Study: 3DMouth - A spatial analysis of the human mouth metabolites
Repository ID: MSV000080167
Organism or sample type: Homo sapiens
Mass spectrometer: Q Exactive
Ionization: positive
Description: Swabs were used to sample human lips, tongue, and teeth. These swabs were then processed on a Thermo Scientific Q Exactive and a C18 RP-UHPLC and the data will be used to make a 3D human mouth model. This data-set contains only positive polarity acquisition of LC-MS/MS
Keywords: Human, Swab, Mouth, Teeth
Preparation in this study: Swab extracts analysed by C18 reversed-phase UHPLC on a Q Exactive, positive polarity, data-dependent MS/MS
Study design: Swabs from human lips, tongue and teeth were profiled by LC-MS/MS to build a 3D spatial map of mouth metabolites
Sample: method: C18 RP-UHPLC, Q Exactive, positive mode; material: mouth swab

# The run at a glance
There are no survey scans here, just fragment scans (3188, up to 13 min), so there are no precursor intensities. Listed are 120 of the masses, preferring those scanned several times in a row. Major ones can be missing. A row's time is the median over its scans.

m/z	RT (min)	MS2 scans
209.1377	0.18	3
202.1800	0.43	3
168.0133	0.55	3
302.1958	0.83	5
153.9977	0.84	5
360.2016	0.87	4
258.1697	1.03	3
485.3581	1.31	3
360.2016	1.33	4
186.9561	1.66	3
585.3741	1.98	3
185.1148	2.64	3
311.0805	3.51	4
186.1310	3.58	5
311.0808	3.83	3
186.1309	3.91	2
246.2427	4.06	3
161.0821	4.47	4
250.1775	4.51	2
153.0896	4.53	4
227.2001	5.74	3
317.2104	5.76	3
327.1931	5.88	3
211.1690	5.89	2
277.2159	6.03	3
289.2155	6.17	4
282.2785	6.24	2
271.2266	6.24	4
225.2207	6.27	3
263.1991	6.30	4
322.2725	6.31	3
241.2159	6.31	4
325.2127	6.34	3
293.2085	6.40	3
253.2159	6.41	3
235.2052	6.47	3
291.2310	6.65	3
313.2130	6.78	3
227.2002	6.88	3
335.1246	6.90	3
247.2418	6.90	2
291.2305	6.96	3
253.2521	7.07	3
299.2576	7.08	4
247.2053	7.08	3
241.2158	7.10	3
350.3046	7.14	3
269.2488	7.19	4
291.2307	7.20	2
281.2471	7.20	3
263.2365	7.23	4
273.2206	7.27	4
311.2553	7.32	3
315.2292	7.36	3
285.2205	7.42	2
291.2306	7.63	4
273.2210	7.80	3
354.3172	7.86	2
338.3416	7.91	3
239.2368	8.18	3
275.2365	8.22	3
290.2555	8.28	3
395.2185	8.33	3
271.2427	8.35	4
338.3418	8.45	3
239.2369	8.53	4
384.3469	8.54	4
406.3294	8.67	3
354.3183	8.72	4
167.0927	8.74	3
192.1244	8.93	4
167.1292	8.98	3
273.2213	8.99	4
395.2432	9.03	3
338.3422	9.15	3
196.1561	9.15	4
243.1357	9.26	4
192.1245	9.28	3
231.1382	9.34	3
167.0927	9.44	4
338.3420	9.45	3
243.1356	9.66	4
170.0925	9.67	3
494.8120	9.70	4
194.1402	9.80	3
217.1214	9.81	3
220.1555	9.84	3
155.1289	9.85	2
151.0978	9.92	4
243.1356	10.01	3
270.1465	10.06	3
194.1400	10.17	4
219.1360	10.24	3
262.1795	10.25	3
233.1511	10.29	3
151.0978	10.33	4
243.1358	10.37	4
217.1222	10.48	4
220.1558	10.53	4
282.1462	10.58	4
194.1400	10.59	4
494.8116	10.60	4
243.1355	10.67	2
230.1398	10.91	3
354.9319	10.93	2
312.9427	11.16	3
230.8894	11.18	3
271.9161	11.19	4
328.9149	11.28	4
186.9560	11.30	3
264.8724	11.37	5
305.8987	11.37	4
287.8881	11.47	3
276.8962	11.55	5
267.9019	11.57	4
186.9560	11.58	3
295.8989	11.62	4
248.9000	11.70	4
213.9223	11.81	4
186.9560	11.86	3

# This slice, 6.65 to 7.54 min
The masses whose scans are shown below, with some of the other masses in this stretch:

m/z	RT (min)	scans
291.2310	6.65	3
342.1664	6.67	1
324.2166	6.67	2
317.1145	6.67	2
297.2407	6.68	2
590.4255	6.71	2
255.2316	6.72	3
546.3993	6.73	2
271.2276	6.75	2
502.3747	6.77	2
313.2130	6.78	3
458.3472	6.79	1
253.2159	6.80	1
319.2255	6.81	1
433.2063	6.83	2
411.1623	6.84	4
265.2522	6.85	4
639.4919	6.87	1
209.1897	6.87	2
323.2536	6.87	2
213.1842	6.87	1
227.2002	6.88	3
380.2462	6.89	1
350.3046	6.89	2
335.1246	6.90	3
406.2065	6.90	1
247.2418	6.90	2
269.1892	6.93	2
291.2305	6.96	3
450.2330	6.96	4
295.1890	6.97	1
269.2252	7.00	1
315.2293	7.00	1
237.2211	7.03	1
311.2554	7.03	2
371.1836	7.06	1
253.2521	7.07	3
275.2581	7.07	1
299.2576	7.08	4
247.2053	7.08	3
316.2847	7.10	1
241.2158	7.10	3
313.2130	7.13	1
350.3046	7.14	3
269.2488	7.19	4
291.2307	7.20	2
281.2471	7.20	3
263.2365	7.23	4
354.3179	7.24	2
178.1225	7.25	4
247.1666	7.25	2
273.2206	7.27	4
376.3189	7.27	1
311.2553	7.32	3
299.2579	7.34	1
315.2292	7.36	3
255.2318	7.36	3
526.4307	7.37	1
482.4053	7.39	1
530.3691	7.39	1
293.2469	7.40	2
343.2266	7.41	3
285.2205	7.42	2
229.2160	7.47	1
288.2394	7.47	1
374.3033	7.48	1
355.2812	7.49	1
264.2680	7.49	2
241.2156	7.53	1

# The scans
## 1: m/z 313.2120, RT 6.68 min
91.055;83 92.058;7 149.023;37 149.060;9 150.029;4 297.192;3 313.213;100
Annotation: Likely formula C19H30O2 ([M+Na]+, ion C19H30NaO2+). Another ion of the same compound would help confirm this. Confidence 0.74.
Assigned peaks:
- 313.213: precursor
- 149.060: C9H9O2+
- 91.055: C7H7+

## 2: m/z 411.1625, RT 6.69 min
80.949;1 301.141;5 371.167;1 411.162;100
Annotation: [M+Na]+ of C18H28O9; best candidate, uncertain: 1,4,7,14,17-pentaoxacyclotricosane-8,13,18,23-tetrone, O=C1CCCCC(=O)OCCOC(=O)CCCCC(=O)OCCOCCO1. Another ion of the same compound would help confirm this. Confidence 0.58.
Assigned peaks:
- 411.162: precursor
- 301.141: C16H22NaO4+

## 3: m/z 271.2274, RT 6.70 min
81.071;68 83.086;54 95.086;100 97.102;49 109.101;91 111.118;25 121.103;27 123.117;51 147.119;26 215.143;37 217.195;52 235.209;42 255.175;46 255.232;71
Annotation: Likely formula C16H30O3 ([M+H]+, ion C16H31O3+). Confidence 0.89.
Assigned peaks:
- 217.195: C16H25+
- 123.117: C9H15+
- 111.118: C8H15+
- 109.101: C8H13+
- 97.102: C7H13+
- 95.086: C7H11+
- 83.086: C6H11+
- 81.071: C6H9+

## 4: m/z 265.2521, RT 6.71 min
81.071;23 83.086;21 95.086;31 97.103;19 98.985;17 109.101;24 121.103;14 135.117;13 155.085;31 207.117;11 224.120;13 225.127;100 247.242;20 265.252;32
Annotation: Ion formula C18H33O+; adduct and structure open. Confidence 1.00.
Assigned peaks:
- 265.252: precursor
- 247.242: C18H31+
- 135.117: C10H15+
- 121.103: C9H13+
- 109.101: C8H13+
- 97.103: C7H13+
- 95.086: C7H11+
- 83.086: C6H11+
- 81.071: C6H9+

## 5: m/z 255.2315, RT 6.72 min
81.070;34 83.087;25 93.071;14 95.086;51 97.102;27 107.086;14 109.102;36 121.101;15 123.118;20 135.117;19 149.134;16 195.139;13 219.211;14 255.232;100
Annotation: Ion formula C16H31O2+; adduct and structure open. Confidence 1.00.
Assigned peaks:
- 255.232: precursor
- 219.211: C16H27+
- 135.117: C10H15+
- 123.118: C9H15+
- 121.101: C9H13+
- 109.102: C8H13+
- 107.086: C8H11+
- 97.102: C7H13+
- 95.086: C7H11+
- 93.071: C7H9+
- 83.087: C6H11+
- 81.070: C6H9+

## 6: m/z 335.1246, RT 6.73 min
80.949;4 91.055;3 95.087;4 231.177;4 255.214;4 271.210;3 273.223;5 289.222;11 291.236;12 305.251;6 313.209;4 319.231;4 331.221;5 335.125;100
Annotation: Ion formula probably C19H20NaO4+. Another ion of the same compound would help confirm this.

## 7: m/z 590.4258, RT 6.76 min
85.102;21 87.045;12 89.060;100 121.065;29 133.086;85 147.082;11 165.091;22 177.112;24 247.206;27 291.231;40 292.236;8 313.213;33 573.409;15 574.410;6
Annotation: Tentatively CCCCCCCCCc1ccc(OCCOCCOCCOCCOCCOCCOCCOCCO)cc1 or a related isomer (C31H56O9, [M+NH4]+). Confidence 0.52. Likely class: Phenol ethers.
Chance of each structure for C31H56O9 [M+NH4]+:
- CCCCCCCCCc1ccc(OCCOCCOCCOCCOCCOCCOCCOCCO)cc1: 0.30
- CCCCCCC(C)(C)c1ccc(OCCOCCOCCOCCOCCOCCOCCOCCO)cc1: 0.20
- none of these: 0.50
Assigned peaks:
- 291.231: C19H31O2+
- 247.206: C17H27O+
- 165.091: C10H13O2+
- 147.082: C10H11O+
- 121.065: C8H9O+
- 87.045: C4H7O2+
- 85.102: C6H13+

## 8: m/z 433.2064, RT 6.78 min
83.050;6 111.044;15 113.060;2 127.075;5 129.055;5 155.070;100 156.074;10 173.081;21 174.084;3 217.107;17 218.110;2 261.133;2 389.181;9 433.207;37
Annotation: [M+H]+ of C20H32O10; best candidate, uncertain: 1,4,7,14,17,20-hexaoxacyclohexacosane-8,13,21,26-tetrone, O=C1CCCCC(=O)OCCOCCOC(=O)CCCCC(=O)OCCOCCO1. Confidence 0.67. Likely class: Carboxylic acids and derivatives.
Chance of each structure for C20H32O10 [M+H]+:
- 1,4,7,14,17,20-hexaoxacyclohexacosane-8,13,21,26-tetrone, O=C1CCCCC(=O)OCCOCCOC(=O)CCCCC(=O)OCCOCCO1: 0.67
- none of these: 0.33
Assigned peaks:
- 433.207: precursor
- 389.181: C18H29O9+
- 217.107: C10H17O5+
- 173.081: C8H13O4+
- 155.070: C8H11O3+
- 129.055: C6H9O3+
- 127.075: C7H11O2+
- 111.044: C6H7O2+
- 83.050: C5H7O+

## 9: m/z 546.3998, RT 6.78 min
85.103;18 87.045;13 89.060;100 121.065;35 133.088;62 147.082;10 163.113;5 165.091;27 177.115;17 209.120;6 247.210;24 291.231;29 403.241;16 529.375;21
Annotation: Tentatively CCCCCCCCCc1ccc(OCCOCCOCCOCCOCCOCCOCCO)cc1 or a related isomer (C29H52O8, [M+NH4]+). Confidence 0.52. Likely class: Benzene and substituted derivatives.
Chance of each structure for C29H52O8 [M+NH4]+:
- CCCCCCCCCc1ccc(OCCOCCOCCOCCOCCOCCOCCO)cc1: 0.22
- CCCCCCC(C)(C)c1ccc(OCCOCCOCCOCCOCCOCCOCCO)cc1: 0.18
- none of these: 0.60
Assigned peaks:
- 529.375: C29H53O8+
- 165.091: C10H13O2+
- 163.113: C11H15O+
- 121.065: C8H9O+
- 87.045: C4H7O2+
- 85.103: C6H13+

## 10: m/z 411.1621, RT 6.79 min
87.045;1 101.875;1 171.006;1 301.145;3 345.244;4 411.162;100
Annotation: Ion formula C18H28NaO9+; adduct and structure open. Another ion of the same compound would help confirm this.

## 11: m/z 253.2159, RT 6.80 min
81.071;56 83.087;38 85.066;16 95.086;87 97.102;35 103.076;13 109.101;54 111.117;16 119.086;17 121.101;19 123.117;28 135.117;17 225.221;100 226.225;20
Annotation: Comes out with scan 3, and together they fit one molecule, C16H30O3, as [M+H]+ there and [M+H-H2O]+ here. That would make the ion C16H29O2+.
Assigned peaks:
- 225.221: C15H29O+
- 135.117: C10H15+
- 123.117: C9H15+
- 121.101: C9H13+
- 119.086: C9H11+
- 111.117: C8H15+
- 109.101: C8H13+
- 103.076: C5H11O2+
- 97.102: C7H13+
- 95.086: C7H11+
- 85.066: C5H9O+
- 83.087: C6H11+
- 81.071: C6H9+

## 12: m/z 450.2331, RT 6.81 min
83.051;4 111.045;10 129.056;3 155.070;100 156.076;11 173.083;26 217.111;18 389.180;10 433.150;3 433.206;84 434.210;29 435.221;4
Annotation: Ion formula C20H36NO10+; adduct and structure open. Confidence 0.99. Likely class: Carboxylic acids and derivatives.
Assigned peaks:
- 433.206: C20H33O10+
- 389.180: C18H29O9+
- 217.111: C13H15NO2+•
- 173.083: C11H11NO+•
- 155.070: C8H11O3+
- 111.045: C6H7O2+
- 83.051: C5H7O+

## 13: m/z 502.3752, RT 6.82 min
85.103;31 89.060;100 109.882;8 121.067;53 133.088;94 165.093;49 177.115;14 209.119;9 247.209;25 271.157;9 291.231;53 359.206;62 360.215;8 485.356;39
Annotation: Ion formula probably C27H52NO7+. Another ion of the same compound would help confirm this.

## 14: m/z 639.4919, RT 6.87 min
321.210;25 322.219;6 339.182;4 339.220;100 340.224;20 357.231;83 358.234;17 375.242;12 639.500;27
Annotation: Ion formula probably C36H67N2O7+. The call may need more than this one scan. Confidence 0.73.
Chance of each structure for C36H66N2O7 [M+H]+:
- CC(C)CCCCCCCC=CCCC(=O)OC(CCCCCCCCCCC(C)C)CC(=O)NCC(=O)NC(CO)C(=O)O: 0.19
- CCCCCC=CCCCCCCCC(=O)OC(CCCCCCCC)CCCCCCC(=O)NCC(=O)NC(CO)C(=O)O: 0.07
- none of these: 0.74
Assigned peaks:
- 639.500: precursor
- 375.242: C19H35O7+
- 357.231: C19H33O6+
- 339.182: C18H27O6+
- 322.219: C22H28NO+
- 321.210: C22H27NO+•

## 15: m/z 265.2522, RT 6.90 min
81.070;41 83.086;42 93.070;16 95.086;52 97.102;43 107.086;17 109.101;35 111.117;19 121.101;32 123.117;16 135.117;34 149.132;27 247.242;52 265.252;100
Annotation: Ion formula C18H33O+; adduct and structure open. Confidence 1.00. Likely class: Fatty Acyls.
Assigned peaks:
- 265.252: precursor
- 247.242: C18H31+
- 149.132: C11H17+
- 135.117: C10H15+
- 123.117: C9H15+
- 121.101: C9H13+
- 111.117: C8H15+
- 109.101: C8H13+
- 107.086: C8H11+
- 97.102: C7H13+
- 95.086: C7H11+
- 93.070: C7H9+
- 83.086: C6H11+
- 81.070: C6H9+

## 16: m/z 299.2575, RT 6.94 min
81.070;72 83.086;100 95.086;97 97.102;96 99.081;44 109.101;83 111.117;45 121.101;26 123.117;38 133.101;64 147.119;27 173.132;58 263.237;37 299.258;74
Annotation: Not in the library, but it fragments like FA 18:2 offset by +18.0106 = +H2O. Ion formula C18H35O3+. Reads as water added: a hydrated form, or a less dehydrated ion of the same compound. Treat the relationship as a lead only.
Assigned peaks:
- 299.258: precursor
- 263.237: C18H31O+
- 133.101: C10H13+
- 123.117: C9H15+
- 121.101: C9H13+
- 111.117: C8H15+
- 109.101: C8H13+
- 99.081: C6H11O+
- 97.102: C7H13+
- 95.086: C7H11+
- 83.086: C6H11+
- 81.070: C6H9+

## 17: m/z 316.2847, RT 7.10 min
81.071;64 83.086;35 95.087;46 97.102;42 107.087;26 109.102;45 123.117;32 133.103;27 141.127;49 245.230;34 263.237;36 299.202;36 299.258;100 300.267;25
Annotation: Likely formula C18H34O3 ([M+NH4]+, ion C18H38NO3+). Confidence 0.95. Likely class: Fatty Acyls.
Chance of each structure for C18H34O3 [M+NH4]+:
- FA 18:1+1O, CCCCCCCCC1OC1CCCCCCCC(=O)O: 0.29
- 10-Oxooctadecanoic acid, CCCCCCCCC(=O)CCCCCCCCC(=O)O: 0.25
- 9-Oxooctadecanoic acid, CCCCCCCCCC(=O)CCCCCCCC(=O)O: 0.04
- none of these: 0.42
Assigned peaks:
- 299.258: C18H35O3+
- 263.237: C18H31O+
- 141.127: C9H17O+
- 133.103: C10H13+
- 123.117: C9H15+
- 109.102: C8H13+
- 107.087: C8H11+
- 97.102: C7H13+
- 95.087: C7H11+
- 83.086: C6H11+
- 81.071: C6H9+

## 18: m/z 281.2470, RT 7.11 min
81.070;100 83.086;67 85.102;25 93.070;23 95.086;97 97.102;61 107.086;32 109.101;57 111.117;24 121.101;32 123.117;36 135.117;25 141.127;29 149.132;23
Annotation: Ion formula C18H33O2+; adduct and structure open. Confidence 1.00. Likely class: Fatty Acyls.
Assigned peaks:
- 149.132: C11H17+
- 141.127: C9H17O+
- 135.117: C10H15+
- 123.117: C9H15+
- 121.101: C9H13+
- 111.117: C8H15+
- 109.101: C8H13+
- 107.086: C8H11+
- 97.102: C7H13+
- 95.086: C7H11+
- 93.070: C7H9+
- 85.102: C6H13+
- 83.086: C6H11+
- 81.070: C6H9+

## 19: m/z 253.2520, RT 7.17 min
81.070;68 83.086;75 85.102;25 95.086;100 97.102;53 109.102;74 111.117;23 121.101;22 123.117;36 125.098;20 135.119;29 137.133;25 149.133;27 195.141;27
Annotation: Ion formula C17H33O+; adduct and structure open. Confidence 1.00.
Chance of each structure:
- Methyl hexadecanoate, CCCCCCCCCCCCCCCC(=O)OC as [M+H-H2O]+: 0.06
- FA 17:0, CCCCCCCCCCCCCCCCC(=O)O as [M+H-H2O]+: 0.06
- heptadec-10-en-2-one, CCCCCCC=CCCCCCCCC(C)=O as [M+H]+: 0.05
- 4-hydroxyheptadecan-6-one, CCCCCCCCCCCC(=O)CC(O)CCC as [M+H-H2O]+: 0.04
- none of these: 0.79
Assigned peaks:
- 137.133: C10H17+
- 123.117: C9H15+
- 121.101: C9H13+
- 111.117: C8H15+
- 109.102: C8H13+
- 97.102: C7H13+
- 95.086: C7H11+
- 85.102: C6H13+
- 83.086: C6H11+
- 81.070: C6H9+

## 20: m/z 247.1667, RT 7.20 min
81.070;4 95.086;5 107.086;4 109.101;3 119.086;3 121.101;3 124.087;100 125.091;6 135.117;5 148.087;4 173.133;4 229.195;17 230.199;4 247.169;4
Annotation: Ion formula probably C12H19N6+. A better scan would help confirm this. Confidence 0.88.
Assigned peaks:
- 247.169: precursor
- 124.087: C6H10N3+
- 95.086: C7H11+
- 81.070: C6H9+

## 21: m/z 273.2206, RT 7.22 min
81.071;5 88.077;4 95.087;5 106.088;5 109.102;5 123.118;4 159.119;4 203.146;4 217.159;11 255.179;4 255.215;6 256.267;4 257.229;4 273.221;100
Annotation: Ion formula C19H29O+; adduct and structure open. Confidence 0.98.
Assigned peaks:
- 273.221: precursor
- 217.159: C15H21O+
- 109.102: C8H13+
- 95.087: C7H11+

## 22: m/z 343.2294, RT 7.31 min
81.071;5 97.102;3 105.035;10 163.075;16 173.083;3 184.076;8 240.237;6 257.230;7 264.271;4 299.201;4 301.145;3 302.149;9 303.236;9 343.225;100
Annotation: Precursor loses C3H2O3 to 257.230. Fragments with one fitting formula: 97.102 C7H13+, 81.071 C6H9+. No formula scored well. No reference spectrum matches.

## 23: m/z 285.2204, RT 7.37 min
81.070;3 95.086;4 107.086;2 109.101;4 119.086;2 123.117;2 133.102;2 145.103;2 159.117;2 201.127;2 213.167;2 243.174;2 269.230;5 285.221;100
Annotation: Ion formula C18H30NaO+; adduct and structure open. Another ion of the same compound would help confirm this.

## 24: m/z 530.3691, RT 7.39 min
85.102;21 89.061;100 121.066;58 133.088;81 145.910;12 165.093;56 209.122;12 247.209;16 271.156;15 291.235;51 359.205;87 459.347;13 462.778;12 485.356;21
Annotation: Fragments with one fitting formula: 89.061 C4H9O2+, 85.102 C6H13+. Commonly read as 89.061 (polyethylene glycol unit), though other structures fit. No formula scored well. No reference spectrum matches.

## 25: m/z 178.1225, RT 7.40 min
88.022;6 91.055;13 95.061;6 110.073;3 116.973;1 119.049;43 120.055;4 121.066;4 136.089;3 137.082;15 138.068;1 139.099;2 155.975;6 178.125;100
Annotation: Precursor loses C3H9N to 119.049. Fragments with one fitting formula: 121.066 C8H9O+, 91.055 C7H7+. Commonly read as 91.055 (benzyl or tropylium), though other structures fit. No formula scored well. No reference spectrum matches.

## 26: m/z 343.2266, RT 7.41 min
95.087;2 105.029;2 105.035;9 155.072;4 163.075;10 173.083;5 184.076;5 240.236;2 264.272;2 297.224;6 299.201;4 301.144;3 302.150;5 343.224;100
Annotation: Fragments with one fitting formula: 95.087 C7H11+. No formula scored well. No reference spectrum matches.

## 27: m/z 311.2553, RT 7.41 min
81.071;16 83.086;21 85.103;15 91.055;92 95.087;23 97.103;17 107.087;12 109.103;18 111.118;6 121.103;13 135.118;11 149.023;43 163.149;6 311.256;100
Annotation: Ion formula probably C17H36NaO3+.

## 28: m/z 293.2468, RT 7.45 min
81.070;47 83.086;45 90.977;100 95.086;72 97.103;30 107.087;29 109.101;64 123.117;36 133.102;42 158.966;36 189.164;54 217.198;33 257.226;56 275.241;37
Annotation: Precursor loses 2 H2O to 257.226. Fragments with one fitting formula: 133.102 C10H13+, 123.117 C9H15+, 109.101 C8H13+, 97.103 C7H13+, 95.086 C7H11+, 83.086 C6H11+, 81.070 C6H9+. No formula scored well. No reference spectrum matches.

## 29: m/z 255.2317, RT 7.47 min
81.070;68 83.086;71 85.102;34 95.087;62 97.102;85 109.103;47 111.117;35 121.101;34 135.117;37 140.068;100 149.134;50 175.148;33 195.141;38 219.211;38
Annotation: Ion formula C16H31O2+; adduct and structure open. Confidence 1.00. Likely class: Fatty Acyls.
Assigned peaks:
- 219.211: C16H27+
- 175.148: C13H19+
- 135.117: C10H15+
- 121.101: C9H13+
- 111.117: C8H15+
- 109.103: C8H13+
- 97.102: C7H13+
- 95.087: C7H11+
- 85.102: C6H13+
- 83.086: C6H11+
- 81.070: C6H9+

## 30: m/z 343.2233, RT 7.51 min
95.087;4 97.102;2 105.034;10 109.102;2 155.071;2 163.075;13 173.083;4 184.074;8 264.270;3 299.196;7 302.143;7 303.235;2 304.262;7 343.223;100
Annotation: Fragments with one fitting formula: 155.071 C8H11O3+, 109.102 C8H13+, 97.102 C7H13+, 95.087 C7H11+. No formula scored well. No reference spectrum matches.

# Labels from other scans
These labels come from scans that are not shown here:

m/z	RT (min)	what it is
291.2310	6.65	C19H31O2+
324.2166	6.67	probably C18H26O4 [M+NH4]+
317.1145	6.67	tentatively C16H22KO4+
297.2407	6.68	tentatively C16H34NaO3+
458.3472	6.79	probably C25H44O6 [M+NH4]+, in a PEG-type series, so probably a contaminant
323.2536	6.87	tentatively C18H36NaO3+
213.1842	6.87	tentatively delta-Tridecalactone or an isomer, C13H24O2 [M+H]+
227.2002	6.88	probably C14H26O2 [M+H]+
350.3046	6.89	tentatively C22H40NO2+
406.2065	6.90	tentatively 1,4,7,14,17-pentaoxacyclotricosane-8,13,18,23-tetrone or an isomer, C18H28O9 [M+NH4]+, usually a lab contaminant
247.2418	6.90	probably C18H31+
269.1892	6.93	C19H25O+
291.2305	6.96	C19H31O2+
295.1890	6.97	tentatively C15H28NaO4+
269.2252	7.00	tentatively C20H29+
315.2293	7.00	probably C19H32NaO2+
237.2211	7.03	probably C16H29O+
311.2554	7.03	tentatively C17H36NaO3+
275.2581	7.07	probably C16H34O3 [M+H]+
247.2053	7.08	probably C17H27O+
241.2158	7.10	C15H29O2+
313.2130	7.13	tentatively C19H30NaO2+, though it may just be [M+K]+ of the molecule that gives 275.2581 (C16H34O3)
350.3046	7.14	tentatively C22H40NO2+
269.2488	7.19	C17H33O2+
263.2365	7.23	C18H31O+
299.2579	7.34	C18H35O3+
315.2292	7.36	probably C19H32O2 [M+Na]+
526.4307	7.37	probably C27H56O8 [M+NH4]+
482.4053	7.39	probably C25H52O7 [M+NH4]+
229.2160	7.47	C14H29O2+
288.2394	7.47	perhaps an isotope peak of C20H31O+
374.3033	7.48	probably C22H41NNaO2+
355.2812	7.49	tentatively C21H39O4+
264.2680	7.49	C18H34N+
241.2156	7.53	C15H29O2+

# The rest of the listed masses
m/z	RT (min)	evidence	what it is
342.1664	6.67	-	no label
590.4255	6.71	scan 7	tentatively CCCCCCCCCc1ccc(OCCOCCOCCOCCOCCOCCOCCOCCO)cc1 or an isomer, C31H56O9 [M+NH4]+, usually a lab contaminant
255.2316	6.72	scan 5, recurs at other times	C16H31O2+ (perhaps background, or a peak's tail)
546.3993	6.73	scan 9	tentatively CCCCCCCCCc1ccc(OCCOCCOCCOCCOCCOCCOCCO)cc1 or an isomer, C29H52O8 [M+NH4]+, usually a lab contaminant
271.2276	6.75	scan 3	probably C16H30O3 [M+H]+
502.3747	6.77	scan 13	tentatively C27H52NO7+, in a PEG-type series, so probably a contaminant
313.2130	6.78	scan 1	probably C19H30O2 [M+Na]+
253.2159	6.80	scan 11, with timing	probably [M+H-H2O]+ of the molecule that gives 271.2276 (C16H30O3)
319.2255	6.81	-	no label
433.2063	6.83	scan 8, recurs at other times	tentatively 1,4,7,14,17,20-hexaoxacyclohexacosane-8,13,21,26-tetrone, C20H32O10 [M+H]+, usually a lab contaminant (perhaps background, or a peak's tail)
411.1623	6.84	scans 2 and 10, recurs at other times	tentatively 1,4,7,14,17-pentaoxacyclotricosane-8,13,18,23-tetrone, C18H28O9 [M+Na]+, usually a lab contaminant (perhaps background, or a peak's tail)
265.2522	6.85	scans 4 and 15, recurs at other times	C18H33O+ (perhaps background, or a peak's tail)
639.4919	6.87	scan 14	tentatively C36H67N2O7+
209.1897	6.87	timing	probably [M+H-H2O]+ of the molecule that gives 227.2002 (C14H26O2)
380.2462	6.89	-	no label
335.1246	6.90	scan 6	tentatively C19H20NaO4+
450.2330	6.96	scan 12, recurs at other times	C20H36NO10+ (perhaps background, or a peak's tail)
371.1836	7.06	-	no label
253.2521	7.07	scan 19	C17H33O+
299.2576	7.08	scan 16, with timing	probably [M+H]+ of the molecule that gives 316.2847 (C18H34O3)
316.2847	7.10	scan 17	probably C18H34O3 [M+NH4]+
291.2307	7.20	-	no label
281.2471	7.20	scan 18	C18H33O2+
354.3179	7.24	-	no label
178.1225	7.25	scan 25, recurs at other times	no label (perhaps background, or a peak's tail)
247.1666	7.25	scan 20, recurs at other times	tentatively C12H19N6+ (perhaps background, or a peak's tail)
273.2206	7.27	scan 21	C19H29O+
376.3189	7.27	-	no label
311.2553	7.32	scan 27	tentatively C17H36NaO3+
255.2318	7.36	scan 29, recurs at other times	C16H31O2+ (perhaps background, or a peak's tail)
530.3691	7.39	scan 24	no label
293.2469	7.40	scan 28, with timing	probably [M+H]+ of the molecule that gives 315.2292 (C19H32O2)
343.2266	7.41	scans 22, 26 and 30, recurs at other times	no label (perhaps background, or a peak's tail)
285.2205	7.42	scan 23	probably C18H30NaO+

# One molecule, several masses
- At 6.75 min, 2 masses probably come from one molecule, C16H30O3: 271.2276 [M+H]+ and 253.2159 [M+H-H2O]+.
- At 6.88 min, 2 masses probably come from one molecule, C14H26O2: 227.2002 [M+H]+ and 209.1897 [M+H-H2O]+.
- At 7.10 min, 2 masses probably come from one molecule, C18H34O3: 316.2847 [M+NH4]+ and 299.2576 [M+H]+.
- At 7.36 min, 2 masses probably come from one molecule, C19H32O2: 315.2292 [M+Na]+ and 293.2469 [M+H]+.